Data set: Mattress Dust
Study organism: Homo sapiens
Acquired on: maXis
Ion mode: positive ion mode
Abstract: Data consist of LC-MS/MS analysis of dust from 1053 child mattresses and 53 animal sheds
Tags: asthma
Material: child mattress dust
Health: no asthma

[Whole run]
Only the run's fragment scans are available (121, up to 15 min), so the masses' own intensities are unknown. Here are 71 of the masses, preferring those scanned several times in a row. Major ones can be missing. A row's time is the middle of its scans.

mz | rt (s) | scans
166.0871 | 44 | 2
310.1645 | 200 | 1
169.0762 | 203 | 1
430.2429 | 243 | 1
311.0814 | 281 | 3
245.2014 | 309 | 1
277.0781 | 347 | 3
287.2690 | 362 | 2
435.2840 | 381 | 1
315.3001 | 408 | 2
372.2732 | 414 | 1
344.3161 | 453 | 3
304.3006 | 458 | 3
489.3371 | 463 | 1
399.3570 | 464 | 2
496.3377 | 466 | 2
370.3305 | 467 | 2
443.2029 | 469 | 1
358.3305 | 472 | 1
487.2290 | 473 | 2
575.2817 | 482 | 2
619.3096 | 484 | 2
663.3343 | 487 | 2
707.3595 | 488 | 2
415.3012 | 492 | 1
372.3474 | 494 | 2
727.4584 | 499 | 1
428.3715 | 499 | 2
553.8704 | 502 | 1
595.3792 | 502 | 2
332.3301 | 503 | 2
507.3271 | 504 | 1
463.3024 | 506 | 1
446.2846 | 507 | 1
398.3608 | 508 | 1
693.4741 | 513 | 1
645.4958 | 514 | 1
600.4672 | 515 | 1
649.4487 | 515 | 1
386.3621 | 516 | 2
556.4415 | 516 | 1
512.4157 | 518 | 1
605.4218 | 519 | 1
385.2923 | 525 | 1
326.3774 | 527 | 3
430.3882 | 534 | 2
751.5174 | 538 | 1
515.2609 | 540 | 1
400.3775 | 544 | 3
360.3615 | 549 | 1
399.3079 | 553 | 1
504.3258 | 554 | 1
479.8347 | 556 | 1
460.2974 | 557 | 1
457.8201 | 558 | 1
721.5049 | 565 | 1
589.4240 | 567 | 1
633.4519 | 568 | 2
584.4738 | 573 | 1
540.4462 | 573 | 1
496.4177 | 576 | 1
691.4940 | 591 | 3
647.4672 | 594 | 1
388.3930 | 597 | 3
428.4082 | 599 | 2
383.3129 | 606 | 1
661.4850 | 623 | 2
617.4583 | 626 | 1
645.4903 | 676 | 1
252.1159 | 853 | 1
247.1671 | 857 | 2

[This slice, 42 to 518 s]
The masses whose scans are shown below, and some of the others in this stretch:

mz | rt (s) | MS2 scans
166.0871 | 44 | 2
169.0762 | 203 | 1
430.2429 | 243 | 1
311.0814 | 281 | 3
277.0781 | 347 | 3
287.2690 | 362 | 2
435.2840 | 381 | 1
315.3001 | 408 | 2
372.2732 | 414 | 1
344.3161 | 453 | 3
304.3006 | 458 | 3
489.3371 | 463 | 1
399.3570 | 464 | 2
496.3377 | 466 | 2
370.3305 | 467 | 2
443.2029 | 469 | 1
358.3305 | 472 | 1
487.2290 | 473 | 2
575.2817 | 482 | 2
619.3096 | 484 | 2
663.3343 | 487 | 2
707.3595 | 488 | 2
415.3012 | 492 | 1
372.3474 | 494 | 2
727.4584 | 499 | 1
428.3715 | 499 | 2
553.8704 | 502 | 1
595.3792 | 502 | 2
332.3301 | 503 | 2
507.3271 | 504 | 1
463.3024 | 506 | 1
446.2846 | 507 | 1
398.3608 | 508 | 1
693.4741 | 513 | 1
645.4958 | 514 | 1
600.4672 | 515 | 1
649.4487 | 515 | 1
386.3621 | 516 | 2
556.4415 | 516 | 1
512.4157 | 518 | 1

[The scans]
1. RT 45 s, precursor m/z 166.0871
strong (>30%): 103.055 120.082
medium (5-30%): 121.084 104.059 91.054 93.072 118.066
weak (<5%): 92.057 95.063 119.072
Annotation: Tentatively Phenylalanine, NC(Cc1ccccc1)C(=O)O (C9H11NO2, [M+H]+).
Chance of each structure for C9H11NO2 [M+H]+:
  0.67 Phenylalanine, NC(Cc1ccccc1)C(=O)O
  0.33 other
Annotated peaks:
  m/z 91.054 C7H7+ loss of C2H5NO2
  m/z 93.072 C7H9+ loss of C2H3NO2
  m/z 103.055 C8H7+ loss of CH5NO2
  m/z 118.066 C8H8N+ loss of CH4O2
  m/z 120.082 C8H10N+ loss of CH2O2

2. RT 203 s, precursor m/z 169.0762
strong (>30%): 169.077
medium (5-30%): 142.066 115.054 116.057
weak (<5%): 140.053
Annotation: Tentatively Norharman, c1ccc2c(c1)[nH]c1cnccc12 (C11H8N2, [M+H]+).
Chance of each structure for C11H8N2 [M+H]+:
  0.52 Norharman, c1ccc2c(c1)[nH]c1cnccc12
  0.04 5-Carboline, c1ccc2c(c1)[nH]c1ccncc12
  0.44 other
Annotated peaks:
  m/z 115.054 C9H7+ loss of C2H2N2
  m/z 142.066 C10H8N+ loss of HCN
  m/z 169.077 C11H9N2+ (precursor)

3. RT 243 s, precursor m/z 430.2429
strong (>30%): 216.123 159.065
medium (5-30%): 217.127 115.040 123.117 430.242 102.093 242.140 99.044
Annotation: [M+H]+ of C21H35NO8, probably COC(=O)CCC(=O)OCCN1C(C)(C)CC(OC(=O)CCC(=O)OC)CC1(C)C. Class: Carboxylic acids and derivatives.
Chance of each structure for C21H35NO8 [M+H]+:
  0.78 COC(=O)CCC(=O)OCCN1C(C)(C)CC(OC(=O)CCC(=O)OC)CC1(C)C
  0.22 other
Annotated peaks:
  m/z 99.044 C5H7O2+
  m/z 115.040 C5H7O3+
  m/z 123.117 C9H15+
  m/z 159.065 C7H11O4+
  m/z 216.123 C10H18NO4+
  m/z 242.140 C12H20NO4+
  m/z 430.242 C21H36NO8+ (precursor)

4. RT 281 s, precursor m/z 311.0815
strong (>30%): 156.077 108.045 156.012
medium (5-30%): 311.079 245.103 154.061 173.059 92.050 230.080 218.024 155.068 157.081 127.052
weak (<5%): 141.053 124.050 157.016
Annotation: [M+H]+ of C12H14N4O4S, probably Sulfadimethoxine, COc1cc(NS(=O)(=O)c2ccc(N)cc2)nc(OC)n1. Class: Benzene and substituted derivatives.
Chance of each structure for C12H14N4O4S [M+H]+:
  0.79 Sulfadimethoxine, COc1cc(NS(=O)(=O)c2ccc(N)cc2)nc(OC)n1
  0.09 sulphamoprine, COc1cc(OC)nc(NS(=O)(=O)c2ccc(N)cc2)n1
  0.05 Sulfadoxine, COc1ncnc(NS(=O)(=O)c2ccc(N)cc2)c1OC
  0.07 other
Annotated peaks:
  m/z 92.050 C6H6N+
  m/z 108.045 C6H6NO+
  m/z 127.052 C5H7N2O2+
  m/z 154.061 C6H8N3O2+
  m/z 156.012 C6H6NO2S+
  m/z 156.077 C6H10N3O2+
  m/z 218.024 C6H8N3O4S+ loss of C6H7N
  m/z 245.103 C12H13N4O2+ loss of H2O2S
  m/z 311.079 C12H15N4O4S+ (precursor)

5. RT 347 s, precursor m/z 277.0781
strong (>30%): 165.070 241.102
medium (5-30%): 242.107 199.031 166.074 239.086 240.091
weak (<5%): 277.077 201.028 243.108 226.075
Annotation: [M+H-H2O]+ of C19H15ClO, probably (2-Chlorophenyl)diphenylmethanol, OC(c1ccccc1)(c1ccccc1)c1ccccc1Cl. Class: Triphenyl compounds.
Chance of each structure for C19H15ClO [M+H-H2O]+:
  0.76 (2-Chlorophenyl)diphenylmethanol, OC(c1ccccc1)(c1ccccc1)c1ccccc1Cl
  0.24 other
Annotated peaks:
  m/z 165.070 C13H9+
  m/z 199.031 C13H8Cl+ loss of C6H6
  m/z 241.102 C19H13+ loss of HCl
  m/z 277.077 C19H14Cl+ (precursor)

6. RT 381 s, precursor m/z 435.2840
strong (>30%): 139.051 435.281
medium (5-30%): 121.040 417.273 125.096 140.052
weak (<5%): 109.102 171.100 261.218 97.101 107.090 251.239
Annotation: Likely formula C24H38N2O5 ([M+H]+, ion C24H39N2O5+).
Chance of each structure for C24H38N2O5 [M+H]+:
  0.11 O=C(O)CCCCCCCCCCCCCCCCC(=O)Nc1ncccc1C(=O)O (in silico)
  0.89 other
Annotated peaks:
  m/z 97.101 C7H13+
  m/z 109.102 C8H13+
  m/z 121.040 C6H5N2O+
  m/z 125.096 C8H13O+
  m/z 139.051 C6H7N2O2+
  m/z 171.100 C9H15O3+
  m/z 417.273 C24H37N2O4+ loss of H2O
  m/z 435.281 C24H39N2O5+ (precursor)

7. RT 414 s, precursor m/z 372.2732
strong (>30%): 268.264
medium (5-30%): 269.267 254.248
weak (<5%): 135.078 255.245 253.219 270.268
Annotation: Tentatively the lipid FA 18:1;O2 amide of glycine (C20H37NO5, [M+H]+). This scan alone may not settle the call.
Annotated peaks:
  m/z 254.248 C16H32NO+
  m/z 268.264 C17H34NO+

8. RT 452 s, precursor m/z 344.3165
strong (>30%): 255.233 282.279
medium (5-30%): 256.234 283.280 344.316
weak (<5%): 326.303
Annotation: Best ion formula, uncertain: C20H42NO3+.
Annotated peaks:
  m/z 255.233 C16H31O2+ loss of C4H11NO
  m/z 282.279 C18H36NO+ loss of C2H6O2
  m/z 326.303 C20H40NO2+ loss of H2O
  m/z 344.316 C20H42NO3+ (precursor)

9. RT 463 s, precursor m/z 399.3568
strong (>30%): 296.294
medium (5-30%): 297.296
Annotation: [M+H]+ of C23H46N2O3; probably pendecamaine, CCCCCCCCCCCCCCCC(=O)NCCC[N+](C)(C)CC(=O)[O-] or a near isomer. Class: Carboxylic acids and derivatives.
Annotated peaks:
  m/z 296.294 C19H38NO+

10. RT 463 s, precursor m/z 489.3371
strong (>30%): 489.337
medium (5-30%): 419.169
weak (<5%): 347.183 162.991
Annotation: Best ion formula, uncertain: C24H50NaO8+. This ion alone may not settle the call.

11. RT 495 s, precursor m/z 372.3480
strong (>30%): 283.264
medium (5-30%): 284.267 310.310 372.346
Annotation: Likely formula C22H45NO3 ([M+H]+, ion C22H46NO3+).
Chance of each structure for C22H46NO3 [M]+:
  0.11 2-hexadecanoyloxyethyl-(2-hydroxyethyl)-dimethylazanium, CCCCCCCCCCCCCCCC(=O)OCC[N+](C)(C)CCO
  0.89 other
Annotated peaks:
  m/z 283.264 C18H35O2+ loss of C4H11NO
  m/z 310.310 C20H40NO+ loss of C2H6O2
  m/z 372.346 C22H46NO3+ (precursor)

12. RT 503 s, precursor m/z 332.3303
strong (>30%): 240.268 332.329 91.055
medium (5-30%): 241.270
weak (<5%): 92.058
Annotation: [M]+ of C23H42N; a weak lead is dodecyl-[(4-ethylphenyl)methyl]-dimethylazanium, CCCCCCCCCCCC[N+](C)(C)Cc1ccc(CC)cc1 or something close to it. This scan alone may not settle the call.
Annotated peaks:
  m/z 91.055 C7H7+
  m/z 240.268 C16H34N+ loss of C7H8
  m/z 332.329 C23H42N+ (precursor)

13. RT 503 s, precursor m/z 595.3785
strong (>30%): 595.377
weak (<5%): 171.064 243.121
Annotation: Ion formula C33H55O9+; adduct and structure open. This scan alone may not settle the call.
Chance of each structure for C33H54O9 [M+H]+:
  0.30 CC(C)CCC(O)C(C)C1C(OC2OC(CO)C(O)C(O)C2O)CC2C3CC=C4CC(O)CCC4(C)C3CC(=O)C21C
  0.70 other
Annotated peaks:
  m/z 171.064 C8H11O4+
  m/z 243.121 C12H19O5+
  m/z 595.377 C33H55O9+ (precursor)

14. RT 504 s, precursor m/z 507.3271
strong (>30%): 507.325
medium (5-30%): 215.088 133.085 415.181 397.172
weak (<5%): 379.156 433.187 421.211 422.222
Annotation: Ion formula C29H47O7+; adduct and structure open. This scan alone may not settle the call.

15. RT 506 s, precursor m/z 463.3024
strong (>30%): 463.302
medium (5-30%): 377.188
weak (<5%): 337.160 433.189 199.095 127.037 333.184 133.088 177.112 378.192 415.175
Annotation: Best ion formula, uncertain: C25H44NaO6+. This ion alone may not settle the call.

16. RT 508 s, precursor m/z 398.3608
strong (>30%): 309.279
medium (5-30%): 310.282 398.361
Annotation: [M]+ of C24H48NO3; a weak lead is CCCCCCCCC=CCCCCCCCC(=O)OCC[N+](C)(C)CCO or something close to it. Class: Fatty Acyls.
Annotated peaks:
  m/z 309.279 C20H37O2+ loss of C4H11NO
  m/z 398.361 C24H48NO3+ (precursor)

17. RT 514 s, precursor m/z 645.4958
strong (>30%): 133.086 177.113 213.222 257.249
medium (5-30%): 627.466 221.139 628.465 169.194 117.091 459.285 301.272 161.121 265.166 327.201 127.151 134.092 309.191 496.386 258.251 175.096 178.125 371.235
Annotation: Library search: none. Formula candidates: C37H65N4O5+, score 0.49; C34H69N4O5S+, score 0.09. Losses from the precursor: NH3 to 628.465. Fragments with one fitting formula: 169.194 C12H25+.

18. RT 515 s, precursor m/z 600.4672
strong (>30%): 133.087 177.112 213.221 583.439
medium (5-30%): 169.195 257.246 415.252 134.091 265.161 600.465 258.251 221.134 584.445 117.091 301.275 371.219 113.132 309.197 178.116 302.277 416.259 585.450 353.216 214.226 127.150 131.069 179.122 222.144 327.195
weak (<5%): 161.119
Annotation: [M+NH4]+ of C30H62O10; a weak lead is Polidocanol, CCCCCCCCCCCCOCCOCCOCCOCCOCCOCCOCCOCCOCCO or something close to it. Class: Organooxygen compounds.
Annotated peaks:
  m/z 113.132 C8H17+
  m/z 117.091 C6H13O2+
  m/z 127.150 C9H19+
  m/z 131.069 C6H11O3+
  m/z 133.087 C6H13O3+
  m/z 161.119 C8H17O3+
  m/z 169.195 C12H25+
  m/z 177.112 C8H17O4+
  m/z 213.221 C14H29O+
  m/z 221.134 C17H17+
  m/z 257.246 C16H33O2+
  m/z 301.275 C18H37O3+
  m/z 415.252 C18H39O10+
  m/z 583.439 C30H63O10+ loss of NH3
  m/z 600.465 C30H66NO10+ (precursor)

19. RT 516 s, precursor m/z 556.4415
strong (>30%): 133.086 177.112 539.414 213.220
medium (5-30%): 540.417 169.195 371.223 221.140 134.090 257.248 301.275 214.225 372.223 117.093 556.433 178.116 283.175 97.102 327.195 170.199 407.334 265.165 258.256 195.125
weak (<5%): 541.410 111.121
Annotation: [M+NH4]+ of C28H58O9; a weak lead is Octaethylene glycol monododecyl ether, CCCCCCCCCCCCOCCOCCOCCOCCOCCOCCOCCOCCO or something close to it. Class: Organooxygen compounds.
Annotated peaks:
  m/z 97.102 C7H13+
  m/z 133.086 C6H13O3+
  m/z 169.195 C12H25+
  m/z 177.112 C8H17O4+
  m/z 213.220 C14H29O+
  m/z 221.140 C10H21O5+
  m/z 257.248 C16H33O2+
  m/z 265.165 C12H25O6+
  m/z 283.175 C12H27O7+
  m/z 301.275 C18H37O3+
  m/z 407.334 C22H47O6+
  m/z 539.414 C28H59O9+ loss of NH3

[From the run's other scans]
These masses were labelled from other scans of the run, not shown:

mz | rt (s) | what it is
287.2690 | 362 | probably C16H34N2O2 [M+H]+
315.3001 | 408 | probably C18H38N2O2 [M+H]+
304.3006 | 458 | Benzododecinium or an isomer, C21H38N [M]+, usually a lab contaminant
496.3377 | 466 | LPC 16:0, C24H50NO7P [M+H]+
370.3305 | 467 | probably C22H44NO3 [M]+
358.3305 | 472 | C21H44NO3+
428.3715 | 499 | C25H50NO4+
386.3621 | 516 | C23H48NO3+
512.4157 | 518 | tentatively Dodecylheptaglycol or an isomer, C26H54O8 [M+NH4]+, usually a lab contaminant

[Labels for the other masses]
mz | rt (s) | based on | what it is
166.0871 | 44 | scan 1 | tentatively Phenylalanine, C9H11NO2 [M+H]+
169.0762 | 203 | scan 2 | tentatively Norharman, C11H8N2 [M+H]+
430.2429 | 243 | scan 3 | likely COC(=O)CCC(=O)OCCN1C(C)(C)CC(OC(=O)CCC(=O)OC)CC1(C)C, C21H35NO8 [M+H]+, usually a lab contaminant
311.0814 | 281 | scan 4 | likely Sulfadimethoxine, C12H14N4O4S [M+H]+, often an added standard
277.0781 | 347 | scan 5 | likely (2-Chlorophenyl)diphenylmethanol, C19H15ClO [M+H-H2O]+
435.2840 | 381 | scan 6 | probably C24H38N2O5 [M+H]+
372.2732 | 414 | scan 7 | tentatively FA 18:1;O2 amide of glycine, C20H37NO5 [M+H]+
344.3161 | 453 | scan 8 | tentatively C20H42NO3+
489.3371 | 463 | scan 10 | tentatively C24H50NaO8+
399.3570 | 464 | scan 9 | likely pendecamaine or an isomer, C23H46N2O3 [M+H]+, usually a lab contaminant
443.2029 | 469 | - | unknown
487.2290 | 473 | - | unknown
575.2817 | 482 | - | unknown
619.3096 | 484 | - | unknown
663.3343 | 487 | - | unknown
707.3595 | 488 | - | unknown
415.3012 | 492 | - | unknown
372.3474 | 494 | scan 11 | probably C22H45NO3 [M+H]+
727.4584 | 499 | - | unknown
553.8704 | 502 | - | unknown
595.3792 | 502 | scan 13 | probably C33H55O9+
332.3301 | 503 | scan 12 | tentatively dodecyl-[(4-ethylphenyl)methyl]-dimethylazanium or an isomer, C23H42N [M]+, usually a lab contaminant
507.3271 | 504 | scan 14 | probably C29H47O7+
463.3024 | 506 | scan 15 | tentatively C25H44NaO6+
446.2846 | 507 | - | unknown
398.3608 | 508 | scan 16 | tentatively CCCCCCCCC=CCCCCCCCC(=O)OCC[N+](C)(C)CCO or an isomer, C24H48NO3 [M]+, usually a lab contaminant
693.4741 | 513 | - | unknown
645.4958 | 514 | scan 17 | unknown
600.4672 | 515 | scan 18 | tentatively Polidocanol or an isomer, C30H62O10 [M+NH4]+, usually a lab contaminant
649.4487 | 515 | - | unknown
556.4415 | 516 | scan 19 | tentatively Octaethylene glycol monododecyl ether or an isomer, C28H58O9 [M+NH4]+, usually a lab contaminant